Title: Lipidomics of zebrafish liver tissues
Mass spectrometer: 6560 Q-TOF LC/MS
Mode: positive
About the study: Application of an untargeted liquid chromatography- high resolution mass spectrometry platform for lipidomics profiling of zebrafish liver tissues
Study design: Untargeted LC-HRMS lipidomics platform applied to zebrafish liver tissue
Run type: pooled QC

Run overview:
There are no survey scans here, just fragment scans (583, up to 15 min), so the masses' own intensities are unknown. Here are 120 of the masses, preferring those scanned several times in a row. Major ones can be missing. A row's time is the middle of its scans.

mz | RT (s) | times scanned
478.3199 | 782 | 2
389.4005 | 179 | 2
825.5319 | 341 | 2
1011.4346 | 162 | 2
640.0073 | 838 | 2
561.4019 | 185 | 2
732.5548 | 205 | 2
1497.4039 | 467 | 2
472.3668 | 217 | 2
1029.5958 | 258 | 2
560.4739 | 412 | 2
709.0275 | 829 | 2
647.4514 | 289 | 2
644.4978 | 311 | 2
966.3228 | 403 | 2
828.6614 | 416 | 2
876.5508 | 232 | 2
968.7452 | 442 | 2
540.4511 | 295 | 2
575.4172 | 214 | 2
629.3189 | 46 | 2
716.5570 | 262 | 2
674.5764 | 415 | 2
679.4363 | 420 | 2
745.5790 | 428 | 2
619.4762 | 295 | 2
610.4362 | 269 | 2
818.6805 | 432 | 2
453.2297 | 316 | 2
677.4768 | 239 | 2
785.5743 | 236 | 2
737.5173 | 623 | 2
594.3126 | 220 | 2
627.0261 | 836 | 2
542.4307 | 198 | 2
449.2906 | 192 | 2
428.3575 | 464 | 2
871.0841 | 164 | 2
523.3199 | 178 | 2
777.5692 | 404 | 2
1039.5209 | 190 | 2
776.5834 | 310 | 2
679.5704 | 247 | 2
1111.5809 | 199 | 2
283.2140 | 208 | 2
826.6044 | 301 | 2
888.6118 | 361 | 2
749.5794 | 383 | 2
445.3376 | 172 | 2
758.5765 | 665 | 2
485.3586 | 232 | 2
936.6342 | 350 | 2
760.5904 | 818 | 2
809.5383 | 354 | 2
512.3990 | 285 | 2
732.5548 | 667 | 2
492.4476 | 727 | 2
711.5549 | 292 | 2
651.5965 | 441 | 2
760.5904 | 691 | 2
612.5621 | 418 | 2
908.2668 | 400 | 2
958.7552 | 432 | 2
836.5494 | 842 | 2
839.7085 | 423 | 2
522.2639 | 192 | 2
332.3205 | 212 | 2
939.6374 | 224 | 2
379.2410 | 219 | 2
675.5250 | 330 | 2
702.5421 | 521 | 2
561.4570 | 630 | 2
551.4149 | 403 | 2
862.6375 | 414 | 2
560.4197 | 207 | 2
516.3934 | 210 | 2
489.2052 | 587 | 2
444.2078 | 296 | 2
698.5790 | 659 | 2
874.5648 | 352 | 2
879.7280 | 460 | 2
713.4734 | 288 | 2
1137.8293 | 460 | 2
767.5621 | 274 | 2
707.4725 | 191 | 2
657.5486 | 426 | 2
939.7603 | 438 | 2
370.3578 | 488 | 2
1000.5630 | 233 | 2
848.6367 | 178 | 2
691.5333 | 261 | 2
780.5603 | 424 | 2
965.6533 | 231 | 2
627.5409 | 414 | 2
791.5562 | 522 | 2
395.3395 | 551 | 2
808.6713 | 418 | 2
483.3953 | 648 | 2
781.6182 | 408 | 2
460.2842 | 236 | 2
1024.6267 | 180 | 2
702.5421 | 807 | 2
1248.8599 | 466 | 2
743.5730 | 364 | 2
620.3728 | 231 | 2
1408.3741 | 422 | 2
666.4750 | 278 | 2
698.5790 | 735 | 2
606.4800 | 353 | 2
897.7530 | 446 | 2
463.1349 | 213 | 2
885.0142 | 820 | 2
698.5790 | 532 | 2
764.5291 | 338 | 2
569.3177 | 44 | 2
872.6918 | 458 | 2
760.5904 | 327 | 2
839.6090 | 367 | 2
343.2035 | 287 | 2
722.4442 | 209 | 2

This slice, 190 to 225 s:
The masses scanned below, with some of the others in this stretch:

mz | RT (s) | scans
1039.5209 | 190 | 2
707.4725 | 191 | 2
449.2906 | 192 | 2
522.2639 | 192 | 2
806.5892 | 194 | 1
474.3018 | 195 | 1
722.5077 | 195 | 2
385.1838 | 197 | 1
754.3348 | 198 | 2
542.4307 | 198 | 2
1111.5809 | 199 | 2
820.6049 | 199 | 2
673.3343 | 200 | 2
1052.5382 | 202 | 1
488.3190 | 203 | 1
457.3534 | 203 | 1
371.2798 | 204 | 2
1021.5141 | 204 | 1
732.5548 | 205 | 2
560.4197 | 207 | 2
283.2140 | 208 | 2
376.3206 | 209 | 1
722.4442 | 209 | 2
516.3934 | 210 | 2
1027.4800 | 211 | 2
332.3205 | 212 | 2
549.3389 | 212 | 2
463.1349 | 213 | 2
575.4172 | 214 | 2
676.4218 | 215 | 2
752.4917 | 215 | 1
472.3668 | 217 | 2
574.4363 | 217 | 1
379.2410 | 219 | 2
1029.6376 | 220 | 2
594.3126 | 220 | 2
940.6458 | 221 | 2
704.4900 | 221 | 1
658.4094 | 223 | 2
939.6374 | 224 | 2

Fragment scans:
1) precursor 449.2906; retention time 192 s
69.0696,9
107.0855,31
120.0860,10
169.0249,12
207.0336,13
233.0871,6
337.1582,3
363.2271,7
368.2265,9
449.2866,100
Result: Fragments with one fitting formula: 107.0855 C8H11+, 69.0696 C5H9+.

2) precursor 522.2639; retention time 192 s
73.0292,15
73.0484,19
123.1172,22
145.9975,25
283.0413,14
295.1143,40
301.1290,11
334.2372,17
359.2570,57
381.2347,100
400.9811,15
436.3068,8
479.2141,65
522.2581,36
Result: Ion formula probably C25H42NNaO7P+. Another ion of the same compound would help confirm this. Confidence 0.70.
Peak assignments:
73.0292 C3H5O2+
123.1172 C9H15+
145.9975 C2H6NNaO3P+
334.2372 C20H32NO3+
479.2141 C23H37NaO7P+ (loss of C2H5N)
522.2581 C25H42NNaO7P+ (precursor)

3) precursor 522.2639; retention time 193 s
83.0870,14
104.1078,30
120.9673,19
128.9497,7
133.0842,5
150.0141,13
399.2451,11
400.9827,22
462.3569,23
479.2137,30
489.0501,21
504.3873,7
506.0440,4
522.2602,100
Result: Ion formula probably C25H42NNaO7P+. Another ion of the same compound would help confirm this.

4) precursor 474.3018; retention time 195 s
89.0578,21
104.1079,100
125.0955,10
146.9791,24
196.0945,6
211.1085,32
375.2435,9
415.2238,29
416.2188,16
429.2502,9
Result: Likely the lipid LPC 16:2 (C24H46NO7P, [M+H-H2O]+). Confidence 0.75.
Peak assignments:
104.1079 C5H14NO+
125.0955 C8H13O+
211.1085 C8H20O4P+
415.2238 C21H36O6P+ (loss of C3H9N)
416.2188 C20H35NO6P+ (loss of C4H10)

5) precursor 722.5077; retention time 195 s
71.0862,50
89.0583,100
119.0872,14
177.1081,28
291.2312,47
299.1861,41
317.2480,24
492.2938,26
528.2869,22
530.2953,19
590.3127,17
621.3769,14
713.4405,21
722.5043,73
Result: Ion formula probably C37H72NO12+.

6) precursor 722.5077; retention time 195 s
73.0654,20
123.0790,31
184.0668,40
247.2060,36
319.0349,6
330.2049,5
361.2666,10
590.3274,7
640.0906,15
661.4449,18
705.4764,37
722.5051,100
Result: Ion formula probably C37H72NO12+. This scan alone may not settle the call.

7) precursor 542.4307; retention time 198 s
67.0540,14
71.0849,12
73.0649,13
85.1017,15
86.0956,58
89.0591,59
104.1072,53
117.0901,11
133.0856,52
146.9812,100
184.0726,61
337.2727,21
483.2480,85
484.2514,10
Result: Fragments with one fitting formula: 104.1072 C5H14NO+, 89.0591 C4H9O2+, 86.0956 C5H12N+, 85.1017 C6H13+, 71.0849 C5H11+, 67.0540 C5H7+. Possible markers: 104.1072 (choline), 89.0591 (polyethylene glycol unit).

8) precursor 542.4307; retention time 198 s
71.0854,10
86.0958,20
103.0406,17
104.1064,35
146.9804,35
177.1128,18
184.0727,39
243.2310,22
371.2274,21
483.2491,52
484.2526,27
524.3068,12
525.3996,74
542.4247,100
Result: Precursor loses NH3 to 525.3996. Fragments with one fitting formula: 104.1064 C5H14NO+, 86.0958 C5H12N+, 71.0854 C5H11+. Possible markers: 104.1064 (choline).

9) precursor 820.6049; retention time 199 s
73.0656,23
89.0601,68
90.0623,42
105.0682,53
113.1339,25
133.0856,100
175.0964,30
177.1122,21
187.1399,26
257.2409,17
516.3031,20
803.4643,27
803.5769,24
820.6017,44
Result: Ion formula probably C40H86NO15+. Confidence 0.57.
Peak assignments:
73.0656 C4H9O+
89.0601 C4H9O2+
133.0856 C6H13O3+
175.0964 C8H15O4+
177.1122 C8H17O4+
803.5769 C40H83O15+ (loss of NH3)
820.6017 C40H86NO15+ (precursor)
Ranked candidates for C40H82O15 [M+NH4]+:
CCCCCCCCCCCCOCCOCCOCCOCCOCCOCCOCCOCCOCCOCCOCCOCCOCCOCCO, p=0.11
none of these, p=0.89

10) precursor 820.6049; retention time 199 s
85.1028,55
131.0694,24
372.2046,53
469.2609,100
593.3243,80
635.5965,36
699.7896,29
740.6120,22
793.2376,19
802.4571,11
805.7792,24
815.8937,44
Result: Ion formula probably C40H86NO15+. This scan alone may not settle the call.

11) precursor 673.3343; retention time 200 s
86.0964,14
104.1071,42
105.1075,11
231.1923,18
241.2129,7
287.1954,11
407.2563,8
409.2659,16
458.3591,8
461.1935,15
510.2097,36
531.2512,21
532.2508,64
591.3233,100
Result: Fragments with one fitting formula: 104.1071 C5H14NO+, 86.0964 C5H12N+. Possible markers: 104.1071 (choline).

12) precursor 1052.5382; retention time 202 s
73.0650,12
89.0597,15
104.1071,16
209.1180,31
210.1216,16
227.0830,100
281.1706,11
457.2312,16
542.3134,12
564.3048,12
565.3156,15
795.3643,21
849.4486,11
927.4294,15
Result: Precursor loses C8H13NO5 to 849.4486. Fragments with one fitting formula: 104.1071 C5H14NO+, 89.0597 C4H9O2+, 73.0650 C4H9O+. Possible markers: 104.1071 (choline).

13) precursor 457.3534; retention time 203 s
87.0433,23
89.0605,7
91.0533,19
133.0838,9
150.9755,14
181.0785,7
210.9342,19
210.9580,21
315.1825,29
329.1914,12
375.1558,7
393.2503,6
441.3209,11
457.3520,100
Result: Fragments with one fitting formula: 89.0605 C4H9O2+, 87.0433 C4H7O2+. Possible markers: 89.0605 (polyethylene glycol unit).

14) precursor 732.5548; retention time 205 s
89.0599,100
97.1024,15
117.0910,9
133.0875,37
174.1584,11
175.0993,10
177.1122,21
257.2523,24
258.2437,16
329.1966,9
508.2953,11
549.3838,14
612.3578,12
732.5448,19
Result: Ion formula probably C36H78NO13+. Confidence 0.74. Class: Organooxygen compounds.
Peak assignments:
89.0599 C4H9O2+
117.0910 C6H13O2+
175.0993 C11H13NO+•
177.1122 C8H17O4+
258.2437 C15H32NO2+
329.1966 C17H29O6+
732.5448 C36H78NO13+ (precursor)

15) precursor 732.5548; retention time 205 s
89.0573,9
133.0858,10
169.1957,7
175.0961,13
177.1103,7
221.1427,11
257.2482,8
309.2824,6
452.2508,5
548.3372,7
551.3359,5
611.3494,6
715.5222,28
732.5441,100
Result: [M+NH4]+ of C36H74O13; probably CCCCCCCCCCCCOCCOCCOCCOCCOCCOCCOCCOCCOCCOCCOCCOCCO or a near isomer. Confidence 0.72.
Peak assignments:
133.0858 C6H13O3+
169.1957 C12H25+
175.0961 C8H15O4+
257.2482 C16H33O2+
715.5222 C36H75O13+ (loss of NH3)
732.5441 C36H78NO13+ (precursor)

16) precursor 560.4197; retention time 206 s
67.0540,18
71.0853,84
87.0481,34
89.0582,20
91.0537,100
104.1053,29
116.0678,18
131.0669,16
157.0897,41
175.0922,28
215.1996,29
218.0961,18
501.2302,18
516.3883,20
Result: Fragments with one fitting formula: 91.0537 C7H7+, 71.0853 C5H11+, 67.0540 C5H7+. Possible markers: 91.0537 (benzyl or tropylium).

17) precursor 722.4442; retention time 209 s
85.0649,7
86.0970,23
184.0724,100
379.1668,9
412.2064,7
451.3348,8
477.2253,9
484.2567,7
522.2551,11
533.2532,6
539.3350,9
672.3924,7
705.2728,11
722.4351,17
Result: A weak lead: PS 33:5, C39H66NO10P, [M+H-H2O]+. Confidence 0.57.
Peak assignments:
85.0649 C5H9O+
86.0970 C5H12N+
184.0724 C5H15NO4P+
412.2064 C17H35NO8P+
451.3348 C27H48O3P+
477.2253 C22H38O9P+
722.4351 C39H65NO9P+ (precursor)

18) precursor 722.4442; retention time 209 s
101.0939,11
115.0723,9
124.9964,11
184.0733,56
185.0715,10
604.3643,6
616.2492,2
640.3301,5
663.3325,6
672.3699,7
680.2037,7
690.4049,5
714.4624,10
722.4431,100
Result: Likely the lipid PS 33:5 (C39H66NO10P, [M+H-H2O]+). Confidence 0.71.
Peak assignments:
184.0733 C5H15NO4P+
722.4431 C39H65NO9P+ (precursor)

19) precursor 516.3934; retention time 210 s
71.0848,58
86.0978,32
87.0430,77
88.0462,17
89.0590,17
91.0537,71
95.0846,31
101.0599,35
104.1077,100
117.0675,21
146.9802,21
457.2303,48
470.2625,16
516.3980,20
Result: Tentative formulas, best first: C28H54NO7+ 0.42. Fragments with one fitting formula: 104.1077 C5H14NO+, 91.0537 C7H7+, 89.0590 C4H9O2+, 87.0430 C4H7O2+, 71.0848 C5H11+. Possible markers: 104.1077 (choline), 91.0537 (benzyl or tropylium), 89.0590 (polyethylene glycol unit).

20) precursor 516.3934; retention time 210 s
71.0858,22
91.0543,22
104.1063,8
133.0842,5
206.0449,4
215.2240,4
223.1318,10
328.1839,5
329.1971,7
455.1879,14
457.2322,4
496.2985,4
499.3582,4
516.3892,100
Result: Fragments with one fitting formula: 104.1063 C5H14NO+, 91.0543 C7H7+, 71.0858 C5H11+. Possible markers: 104.1063 (choline), 91.0543 (benzyl or tropylium).

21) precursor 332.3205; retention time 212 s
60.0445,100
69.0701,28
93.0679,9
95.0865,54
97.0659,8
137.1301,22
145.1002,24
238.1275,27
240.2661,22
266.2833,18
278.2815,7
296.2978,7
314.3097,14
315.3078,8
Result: Tentative formulas, best first: C19H42NO3+ 0.60. Assuming C19H42NO3+: fragment formulas: 266.2833 C18H36N+, 95.0865 C7H11+, 69.0701 C5H9+, 60.0445 C2H6NO+.

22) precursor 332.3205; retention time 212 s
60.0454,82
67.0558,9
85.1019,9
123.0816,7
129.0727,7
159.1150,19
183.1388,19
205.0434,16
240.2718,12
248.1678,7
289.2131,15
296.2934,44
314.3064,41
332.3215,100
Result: Tentative formulas, best first: C19H42NO3+ 0.27. Precursor loses H2O to 314.3064. Fragments with one fitting formula: 85.1019 C6H13+.

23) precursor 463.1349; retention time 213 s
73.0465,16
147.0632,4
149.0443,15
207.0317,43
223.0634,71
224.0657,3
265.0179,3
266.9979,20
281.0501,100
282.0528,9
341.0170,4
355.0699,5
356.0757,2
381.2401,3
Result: Reads as siloxane background ion. Confidence 0.95.

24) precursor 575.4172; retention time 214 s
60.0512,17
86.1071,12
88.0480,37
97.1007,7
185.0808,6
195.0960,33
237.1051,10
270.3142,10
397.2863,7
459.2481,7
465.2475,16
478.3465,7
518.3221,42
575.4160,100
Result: Ion formula probably C29H60NaO9+. Another ion of the same compound would help confirm this.

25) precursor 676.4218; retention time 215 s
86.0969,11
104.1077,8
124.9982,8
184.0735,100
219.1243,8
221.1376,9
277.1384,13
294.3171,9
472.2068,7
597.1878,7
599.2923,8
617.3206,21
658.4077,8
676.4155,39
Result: Ion formula probably C34H63NO10P+. Confidence 0.69.
Peak assignments:
86.0969 C5H12N+
104.1077 C5H14NO+
184.0735 C5H15NO4P+
294.3171 C20H40N+
658.4077 C34H61NO9P+ (loss of H2O)
676.4155 C34H63NO10P+ (precursor)

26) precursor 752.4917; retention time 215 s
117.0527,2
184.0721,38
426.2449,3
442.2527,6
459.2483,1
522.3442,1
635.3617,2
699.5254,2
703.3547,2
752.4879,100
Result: A weak lead: PS O-35:6, C41H70NO9P, [M+H]+. Confidence 0.69.
Peak assignments:
184.0721 C5H15NO4P+
752.4879 C41H71NO9P+ (precursor)

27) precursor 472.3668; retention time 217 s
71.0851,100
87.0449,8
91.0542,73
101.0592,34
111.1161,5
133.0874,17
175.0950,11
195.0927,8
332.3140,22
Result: Ion formula probably C26H50NO6+. Confidence 0.73.
Peak assignments:
71.0851 C5H11+
87.0449 C4H7O2+
91.0542 C7H7+
101.0592 C5H9O2+
111.1161 C8H15+
332.3140 C19H42NO3+

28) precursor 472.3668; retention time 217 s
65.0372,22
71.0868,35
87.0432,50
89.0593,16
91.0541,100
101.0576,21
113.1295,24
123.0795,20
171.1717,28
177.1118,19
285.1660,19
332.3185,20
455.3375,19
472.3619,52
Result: Ion formula probably C26H50NO6+. This scan alone may not settle the call. Confidence 0.72.
Peak assignments:
87.0432 C4H7O2+
91.0541 C7H7+
123.0795 C8H11O+
455.3375 C26H47O6+ (loss of NH3)
472.3619 C26H50NO6+ (precursor)

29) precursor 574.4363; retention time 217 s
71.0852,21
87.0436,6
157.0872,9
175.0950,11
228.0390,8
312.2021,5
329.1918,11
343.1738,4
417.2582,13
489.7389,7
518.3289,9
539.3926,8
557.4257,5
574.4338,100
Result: Precursor loses H2O + NH3 to 539.3926. Fragments with one fitting formula: 87.0436 C4H7O2+, 71.0852 C5H11+.

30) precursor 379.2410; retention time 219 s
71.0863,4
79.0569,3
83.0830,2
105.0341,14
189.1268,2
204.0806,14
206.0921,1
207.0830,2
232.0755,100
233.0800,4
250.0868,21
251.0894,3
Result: C24H27NO2, seen as [M+NH4]+; assigned to Octocrylene, CCCCC(CC)COC(=O)C(C#N)=C(c1ccccc1)c1ccccc1. Much of the strong signal is not assigned to this ion.

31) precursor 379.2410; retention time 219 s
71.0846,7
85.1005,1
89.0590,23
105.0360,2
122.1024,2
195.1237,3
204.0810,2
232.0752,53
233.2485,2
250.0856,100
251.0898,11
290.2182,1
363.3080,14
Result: C24H27NO2, seen as [M+NH4]+; assigned to Octocrylene, CCCCC(CC)COC(=O)C(C#N)=C(c1ccccc1)c1ccccc1. Confidence 0.92. Class: Benzene and substituted derivatives.
Peak assignments:
71.0846 C5H11+
250.0856 C16H12NO2+ (*OC(=O)C(C#N)=C(c1ccccc1)c1ccccc1)
Ranked candidates for C24H27NO2 [M+NH4]+:
Octocrylene, CCCCC(CC)COC(=O)C(C#N)=C(c1ccccc1)c1ccccc1, p=0.92
none of these, p=0.08

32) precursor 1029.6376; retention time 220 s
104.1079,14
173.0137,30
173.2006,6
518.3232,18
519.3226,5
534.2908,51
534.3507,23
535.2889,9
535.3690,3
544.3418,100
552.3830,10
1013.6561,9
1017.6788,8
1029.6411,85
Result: Fragments with one fitting formula: 173.2006 C10H25N2+, 104.1079 C5H14NO+.

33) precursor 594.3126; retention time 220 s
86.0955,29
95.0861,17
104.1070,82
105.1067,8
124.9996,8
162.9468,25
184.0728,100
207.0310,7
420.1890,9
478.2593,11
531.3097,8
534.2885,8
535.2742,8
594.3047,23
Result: Fragments with one fitting formula: 104.1070 C5H14NO+, 95.0861 C7H11+, 86.0955 C5H12N+. Possible markers: 104.1070 (choline).

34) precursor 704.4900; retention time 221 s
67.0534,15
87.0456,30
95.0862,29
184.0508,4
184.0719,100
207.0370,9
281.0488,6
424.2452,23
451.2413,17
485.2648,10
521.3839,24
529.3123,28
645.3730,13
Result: C37H71NO9P+; most likely C37H70NO9P as [M+H]+. No structure assigned. Confidence 0.74.
Peak assignments:
67.0534 C5H7+
95.0862 C7H11+
184.0719 C5H15NO4P+
424.2452 C19H39NO7P+
521.3839 C31H53O6+
529.3123 C27H48NO7P+•

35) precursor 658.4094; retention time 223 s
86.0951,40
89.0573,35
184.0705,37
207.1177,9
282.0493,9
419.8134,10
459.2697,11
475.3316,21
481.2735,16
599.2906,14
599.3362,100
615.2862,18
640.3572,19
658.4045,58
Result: Ion formula probably C32H62NNaO9P+. Another ion of the same compound would help confirm this.

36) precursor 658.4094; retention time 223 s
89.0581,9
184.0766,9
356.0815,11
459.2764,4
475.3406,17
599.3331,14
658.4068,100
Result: Ion formula probably C32H62NNaO9P+. Another ion of the same compound would help confirm this. Confidence 0.66.
Peak assignments:
184.0766 C12H10NO+
459.2764 C23H42NO6P+•
599.3331 C29H53NaO9P+ (loss of C3H9N)
658.4068 C32H62NNaO9P+ (precursor)

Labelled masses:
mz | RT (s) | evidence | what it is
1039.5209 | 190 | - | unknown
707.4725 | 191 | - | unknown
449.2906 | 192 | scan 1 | unknown
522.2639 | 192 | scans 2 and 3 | tentatively C25H42NNaO7P+
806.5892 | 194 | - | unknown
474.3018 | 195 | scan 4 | likely LPC 16:2, C24H46NO7P [M+H-H2O]+
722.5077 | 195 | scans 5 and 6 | tentatively C37H72NO12+
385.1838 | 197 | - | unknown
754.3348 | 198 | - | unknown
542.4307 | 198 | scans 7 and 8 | unknown
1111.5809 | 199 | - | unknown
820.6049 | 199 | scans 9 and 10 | tentatively C40H86NO15+
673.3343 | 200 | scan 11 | unknown
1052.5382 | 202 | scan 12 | unknown
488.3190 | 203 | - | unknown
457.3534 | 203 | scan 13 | unknown
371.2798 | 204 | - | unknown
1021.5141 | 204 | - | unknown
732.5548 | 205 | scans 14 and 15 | likely CCCCCCCCCCCCOCCOCCOCCOCCOCCOCCOCCOCCOCCOCCOCCOCCO or an isomer, C36H74O13 [M+NH4]+, usually a lab contaminant
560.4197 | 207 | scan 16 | unknown
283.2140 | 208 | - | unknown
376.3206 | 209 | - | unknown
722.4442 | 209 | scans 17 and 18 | likely PS 33:5, C39H66NO10P [M+H-H2O]+
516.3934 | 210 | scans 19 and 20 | unknown
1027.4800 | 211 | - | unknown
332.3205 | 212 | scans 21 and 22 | unknown
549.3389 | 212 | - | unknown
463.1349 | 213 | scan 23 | probably a siloxane background ion
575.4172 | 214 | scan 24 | tentatively C29H60NaO9+
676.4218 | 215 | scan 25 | tentatively C34H63NO10P+
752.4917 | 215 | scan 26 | tentatively PS O-35:6, C41H70NO9P [M+H]+
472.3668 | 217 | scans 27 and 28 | tentatively C26H50NO6+
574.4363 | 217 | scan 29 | unknown
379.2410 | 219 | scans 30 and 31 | likely Octocrylene, C24H27NO2 [M+NH4]+ (the spectrum may be mixed), usually a lab contaminant
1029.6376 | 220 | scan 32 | unknown
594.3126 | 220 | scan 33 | unknown
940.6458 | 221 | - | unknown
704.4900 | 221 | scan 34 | probably C37H70NO9P [M+H]+
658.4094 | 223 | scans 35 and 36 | tentatively C32H62NNaO9P+
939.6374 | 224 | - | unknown